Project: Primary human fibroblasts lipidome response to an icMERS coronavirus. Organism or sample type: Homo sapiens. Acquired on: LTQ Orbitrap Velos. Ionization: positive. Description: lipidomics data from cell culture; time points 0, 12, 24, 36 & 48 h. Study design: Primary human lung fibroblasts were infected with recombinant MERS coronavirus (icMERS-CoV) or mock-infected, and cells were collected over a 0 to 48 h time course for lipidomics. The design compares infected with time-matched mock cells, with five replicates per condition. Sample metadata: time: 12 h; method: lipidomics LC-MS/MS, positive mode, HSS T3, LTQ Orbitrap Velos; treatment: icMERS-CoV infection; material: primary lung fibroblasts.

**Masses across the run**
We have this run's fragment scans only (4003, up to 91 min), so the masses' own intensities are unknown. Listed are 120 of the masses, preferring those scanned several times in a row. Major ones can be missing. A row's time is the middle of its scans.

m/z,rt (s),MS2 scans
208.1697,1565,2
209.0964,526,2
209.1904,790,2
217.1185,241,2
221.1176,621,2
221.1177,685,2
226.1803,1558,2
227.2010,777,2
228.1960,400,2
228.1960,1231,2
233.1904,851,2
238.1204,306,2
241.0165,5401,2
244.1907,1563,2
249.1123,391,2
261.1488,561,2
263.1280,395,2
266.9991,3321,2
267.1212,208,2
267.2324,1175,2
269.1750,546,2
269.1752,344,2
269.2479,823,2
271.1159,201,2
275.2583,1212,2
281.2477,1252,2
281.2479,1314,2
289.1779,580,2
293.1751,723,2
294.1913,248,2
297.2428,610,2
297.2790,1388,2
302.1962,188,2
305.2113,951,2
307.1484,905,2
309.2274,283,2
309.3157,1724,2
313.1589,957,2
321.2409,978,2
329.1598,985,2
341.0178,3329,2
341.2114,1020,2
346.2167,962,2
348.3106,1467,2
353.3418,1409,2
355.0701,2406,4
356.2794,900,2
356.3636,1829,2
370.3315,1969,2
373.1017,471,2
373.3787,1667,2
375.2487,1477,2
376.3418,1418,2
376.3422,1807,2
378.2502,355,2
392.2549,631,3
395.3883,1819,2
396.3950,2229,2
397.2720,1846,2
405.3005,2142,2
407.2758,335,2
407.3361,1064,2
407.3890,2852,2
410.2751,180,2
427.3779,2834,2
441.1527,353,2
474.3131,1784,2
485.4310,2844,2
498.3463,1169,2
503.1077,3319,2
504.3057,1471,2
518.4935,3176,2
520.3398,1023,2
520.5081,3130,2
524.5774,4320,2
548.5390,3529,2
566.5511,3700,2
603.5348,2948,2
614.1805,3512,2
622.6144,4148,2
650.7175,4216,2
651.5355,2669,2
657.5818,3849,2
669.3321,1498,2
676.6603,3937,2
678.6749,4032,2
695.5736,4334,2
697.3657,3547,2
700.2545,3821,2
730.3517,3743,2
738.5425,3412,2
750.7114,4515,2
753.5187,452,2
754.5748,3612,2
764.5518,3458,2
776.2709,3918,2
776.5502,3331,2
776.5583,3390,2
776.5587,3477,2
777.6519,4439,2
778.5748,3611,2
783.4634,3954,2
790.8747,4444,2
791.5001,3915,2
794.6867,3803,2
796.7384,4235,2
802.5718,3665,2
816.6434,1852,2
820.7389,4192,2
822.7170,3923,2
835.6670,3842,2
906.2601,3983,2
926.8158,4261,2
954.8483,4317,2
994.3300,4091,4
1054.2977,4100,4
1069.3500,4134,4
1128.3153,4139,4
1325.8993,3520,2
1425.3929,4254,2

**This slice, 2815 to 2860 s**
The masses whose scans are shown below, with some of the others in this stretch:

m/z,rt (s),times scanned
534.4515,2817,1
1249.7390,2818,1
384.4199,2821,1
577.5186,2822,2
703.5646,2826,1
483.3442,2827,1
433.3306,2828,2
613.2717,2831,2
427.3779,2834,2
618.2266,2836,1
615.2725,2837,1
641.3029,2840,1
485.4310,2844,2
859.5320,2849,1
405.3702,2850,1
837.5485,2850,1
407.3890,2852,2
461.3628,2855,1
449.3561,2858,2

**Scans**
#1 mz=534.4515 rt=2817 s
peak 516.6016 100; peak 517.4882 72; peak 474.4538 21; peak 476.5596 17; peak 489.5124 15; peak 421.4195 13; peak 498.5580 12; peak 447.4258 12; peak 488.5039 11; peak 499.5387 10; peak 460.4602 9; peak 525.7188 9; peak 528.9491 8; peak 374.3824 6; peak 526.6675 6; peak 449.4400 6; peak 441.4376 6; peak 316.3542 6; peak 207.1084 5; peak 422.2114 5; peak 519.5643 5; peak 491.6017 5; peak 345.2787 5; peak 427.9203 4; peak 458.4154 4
Ion formula probably C33H60NO4+. This scan alone may not settle the call. Some main peaks are unassigned, so the spectrum may be mixed.

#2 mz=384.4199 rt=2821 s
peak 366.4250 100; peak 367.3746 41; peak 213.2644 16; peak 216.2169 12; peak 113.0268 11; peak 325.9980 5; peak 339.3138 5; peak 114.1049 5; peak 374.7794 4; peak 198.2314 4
Ion formula probably C25H54NO+. This scan alone may not settle the call. Some main peaks are unassigned, so the spectrum may be mixed.

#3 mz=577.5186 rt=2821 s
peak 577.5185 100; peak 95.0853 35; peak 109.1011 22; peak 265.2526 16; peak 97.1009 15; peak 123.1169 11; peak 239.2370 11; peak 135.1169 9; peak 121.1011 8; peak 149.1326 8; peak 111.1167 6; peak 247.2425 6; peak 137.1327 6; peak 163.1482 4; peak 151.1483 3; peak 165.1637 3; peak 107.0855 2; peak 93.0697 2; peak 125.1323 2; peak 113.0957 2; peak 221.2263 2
The ion is C37H69O4+. Likely class: Glycerolipids.

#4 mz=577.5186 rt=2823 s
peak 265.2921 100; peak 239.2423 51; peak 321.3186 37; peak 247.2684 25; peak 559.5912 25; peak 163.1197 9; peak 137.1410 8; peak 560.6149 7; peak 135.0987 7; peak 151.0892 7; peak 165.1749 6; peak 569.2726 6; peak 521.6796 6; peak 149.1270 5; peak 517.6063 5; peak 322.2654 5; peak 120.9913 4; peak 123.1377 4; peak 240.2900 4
Ion formula probably C37H69O4+. Some main peaks are unassigned, so the spectrum may be mixed.

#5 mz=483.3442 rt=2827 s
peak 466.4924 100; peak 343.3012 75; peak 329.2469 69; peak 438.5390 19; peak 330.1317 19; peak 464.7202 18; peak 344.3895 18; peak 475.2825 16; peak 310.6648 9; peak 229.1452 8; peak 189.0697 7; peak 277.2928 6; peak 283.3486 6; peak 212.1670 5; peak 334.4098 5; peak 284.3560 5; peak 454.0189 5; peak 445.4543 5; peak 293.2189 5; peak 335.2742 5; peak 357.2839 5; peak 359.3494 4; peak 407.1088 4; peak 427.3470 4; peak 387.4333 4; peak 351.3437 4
The ion is C29H48NaO4+. This scan alone may not settle the call.

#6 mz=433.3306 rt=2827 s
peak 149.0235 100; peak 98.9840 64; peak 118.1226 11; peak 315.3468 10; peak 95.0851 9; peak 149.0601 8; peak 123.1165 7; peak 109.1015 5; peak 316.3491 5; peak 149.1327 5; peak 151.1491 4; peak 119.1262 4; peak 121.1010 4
Ion formula probably C27H45O4+.
Chance of each structure for C27H44O4 [M+H]+: 2-O-decyl 1-O-nonyl benzene-1,2-dicarboxylate, CCCCCCCCCCOC(=O)c1ccccc1C(=O)OCCCCCCCCC, p=16%; something else, p=84%

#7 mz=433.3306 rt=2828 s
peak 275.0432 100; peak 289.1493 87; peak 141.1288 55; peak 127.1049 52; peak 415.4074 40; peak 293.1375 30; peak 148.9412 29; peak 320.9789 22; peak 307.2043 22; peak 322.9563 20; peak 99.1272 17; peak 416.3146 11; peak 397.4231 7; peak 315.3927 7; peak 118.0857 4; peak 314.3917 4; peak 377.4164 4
Ion formula probably C27H45O4+. This scan alone may not settle the call. Some main peaks are unassigned, so the spectrum may be mixed.

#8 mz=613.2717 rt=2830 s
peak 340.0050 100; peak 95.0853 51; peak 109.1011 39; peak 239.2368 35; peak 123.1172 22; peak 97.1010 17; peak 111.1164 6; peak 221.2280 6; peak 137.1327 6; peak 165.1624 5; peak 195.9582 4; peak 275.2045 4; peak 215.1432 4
Fragments with one fitting formula: 123.1172 C9H15+, 111.1164 C8H15+, 109.1011 C8H13+, 97.1010 C7H13+, 95.0853 C7H11+.

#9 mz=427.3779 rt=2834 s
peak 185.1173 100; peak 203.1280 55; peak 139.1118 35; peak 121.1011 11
C26H51O4+; most likely C26H50O4 as [M+H]+. No structure assigned. Likely class: Fatty Acyls.
Chance of each structure for C26H50O4 [M+H]+: bis (2ethylhexyl) sebacate, CCCCC(CC)COC(=O)CCCCCCCCC(=O)OCC(CC)CCCC, p=22%; Dioctyl sebacate, CCCCCCCCOC(=O)CCCCCCCCC(=O)OCCCCCCCC, p=9%; something else, p=69%

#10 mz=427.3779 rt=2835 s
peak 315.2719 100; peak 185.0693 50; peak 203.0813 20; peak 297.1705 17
Ion formula probably C26H51O4+. This scan alone may not settle the call. Some main peaks are unassigned, so the spectrum may be mixed.

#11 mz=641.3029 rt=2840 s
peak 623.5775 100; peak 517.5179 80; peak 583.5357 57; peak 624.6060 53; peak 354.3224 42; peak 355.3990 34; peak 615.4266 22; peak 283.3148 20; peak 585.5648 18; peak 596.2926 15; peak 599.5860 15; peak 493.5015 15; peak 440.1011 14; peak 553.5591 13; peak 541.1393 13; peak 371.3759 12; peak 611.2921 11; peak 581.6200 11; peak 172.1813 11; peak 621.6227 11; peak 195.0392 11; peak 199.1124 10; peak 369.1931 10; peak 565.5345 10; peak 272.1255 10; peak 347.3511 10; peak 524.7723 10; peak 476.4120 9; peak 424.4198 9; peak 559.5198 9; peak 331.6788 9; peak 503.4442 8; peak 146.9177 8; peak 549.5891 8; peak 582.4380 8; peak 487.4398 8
Precursor loses CH2O to 611.2921. Fragments with one fitting formula: 172.1813 C9H22N3+.

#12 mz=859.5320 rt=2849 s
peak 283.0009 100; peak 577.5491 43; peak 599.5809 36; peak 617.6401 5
C43H81NaO13P+; most likely C43H81O13P as [M+Na]+. No structure assigned. This scan alone may not settle the call.

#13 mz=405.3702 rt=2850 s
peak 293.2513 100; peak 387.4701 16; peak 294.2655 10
Ion formula probably C25H50NaO2+. Some main peaks are unassigned, so the spectrum may be mixed.

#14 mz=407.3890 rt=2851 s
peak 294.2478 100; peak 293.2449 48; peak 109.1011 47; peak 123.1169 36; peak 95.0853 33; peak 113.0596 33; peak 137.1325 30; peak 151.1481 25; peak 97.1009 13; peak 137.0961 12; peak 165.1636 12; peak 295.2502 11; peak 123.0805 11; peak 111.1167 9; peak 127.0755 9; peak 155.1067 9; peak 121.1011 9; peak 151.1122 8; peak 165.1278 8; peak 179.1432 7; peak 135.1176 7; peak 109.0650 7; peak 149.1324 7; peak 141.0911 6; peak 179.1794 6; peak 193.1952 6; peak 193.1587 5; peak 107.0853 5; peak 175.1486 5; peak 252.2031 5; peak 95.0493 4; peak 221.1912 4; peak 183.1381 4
Fragments: 123.1169 C9H15+, 113.0596 C6H9O2+, 109.1011 C8H13+, 95.0853 C7H11+. C27H51O2+; most likely C27H50O2 as [M+H]+. No structure assigned.
Chance of each structure for C27H50O2 [M+H]+: CCCCCCCCCCCCCCCCCCCCCCC1=CC(C)OC1=O (in silico), p=7%; something else, p=93%

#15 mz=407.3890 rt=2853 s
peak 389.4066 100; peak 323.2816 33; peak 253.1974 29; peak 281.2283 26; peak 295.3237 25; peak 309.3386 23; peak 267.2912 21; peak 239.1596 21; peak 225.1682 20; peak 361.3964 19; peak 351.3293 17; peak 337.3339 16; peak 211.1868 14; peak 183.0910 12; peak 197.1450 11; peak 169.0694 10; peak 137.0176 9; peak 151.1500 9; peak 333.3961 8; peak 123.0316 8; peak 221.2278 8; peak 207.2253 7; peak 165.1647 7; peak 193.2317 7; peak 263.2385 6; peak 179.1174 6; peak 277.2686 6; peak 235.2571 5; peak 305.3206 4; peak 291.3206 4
The ion is C27H51O2+. This scan alone may not settle the call. Some main peaks are unassigned, so the spectrum may be mixed.

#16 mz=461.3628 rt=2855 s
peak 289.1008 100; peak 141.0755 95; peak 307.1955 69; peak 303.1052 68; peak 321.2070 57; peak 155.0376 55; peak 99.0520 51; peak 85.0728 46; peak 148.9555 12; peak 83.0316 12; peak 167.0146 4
Ion formula probably C29H49O4+. Another ion of the same compound would help confirm this. Some main peaks are unassigned, so the spectrum may be mixed.

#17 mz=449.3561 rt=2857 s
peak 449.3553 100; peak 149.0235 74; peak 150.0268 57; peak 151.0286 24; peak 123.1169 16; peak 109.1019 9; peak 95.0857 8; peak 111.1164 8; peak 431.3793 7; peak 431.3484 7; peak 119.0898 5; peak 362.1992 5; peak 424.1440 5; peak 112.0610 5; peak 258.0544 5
Fragments with one fitting formula: 123.1169 C9H15+, 111.1164 C8H15+, 109.1019 C8H13+, 95.0857 C7H11+.

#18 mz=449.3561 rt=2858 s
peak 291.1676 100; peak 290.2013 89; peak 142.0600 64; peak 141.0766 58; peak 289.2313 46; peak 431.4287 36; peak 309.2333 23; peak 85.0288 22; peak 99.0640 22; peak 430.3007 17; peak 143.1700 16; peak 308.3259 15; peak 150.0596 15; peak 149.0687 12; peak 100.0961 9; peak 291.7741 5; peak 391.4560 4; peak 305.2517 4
Fragments with one fitting formula: 141.0766 C5H9N4O+, 85.0288 C4H5O2+.

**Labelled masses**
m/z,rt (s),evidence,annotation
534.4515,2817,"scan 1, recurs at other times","tentatively C33H60NO4+ (the spectrum may be mixed) (perhaps background, or a peak's tail)"
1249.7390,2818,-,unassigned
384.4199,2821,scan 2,tentatively C25H54NO+ (the spectrum may be mixed)
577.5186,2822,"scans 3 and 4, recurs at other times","C37H69O4+ (perhaps background, or a peak's tail)"
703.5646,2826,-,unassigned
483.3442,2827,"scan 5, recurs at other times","probably C29H48NaO4+ (perhaps background, or a peak's tail)"
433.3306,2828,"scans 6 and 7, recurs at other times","tentatively C27H45O4+ (perhaps background, or a peak's tail)"
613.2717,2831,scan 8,unassigned
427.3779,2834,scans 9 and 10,probably C26H50O4 [M+H]+
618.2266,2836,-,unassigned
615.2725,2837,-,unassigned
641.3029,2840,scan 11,unassigned
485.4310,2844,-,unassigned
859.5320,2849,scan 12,probably C43H81O13P [M+Na]+
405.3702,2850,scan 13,tentatively C25H50NaO2+ (the spectrum may be mixed)
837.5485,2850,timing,probably [M+H]+ of the molecule that gives 859.5320 (C43H81O13P)
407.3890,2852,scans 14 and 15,probably C27H50O2 [M+H]+
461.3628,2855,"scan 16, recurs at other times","tentatively C29H49O4+ (the spectrum may be mixed) (perhaps background, or a peak's tail)"
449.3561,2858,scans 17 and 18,unassigned

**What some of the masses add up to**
- At 2849 s, 2 masses probably come from one molecule, C43H81O13P: 859.5320 [M+Na]+ and 837.5485 [M+H]+.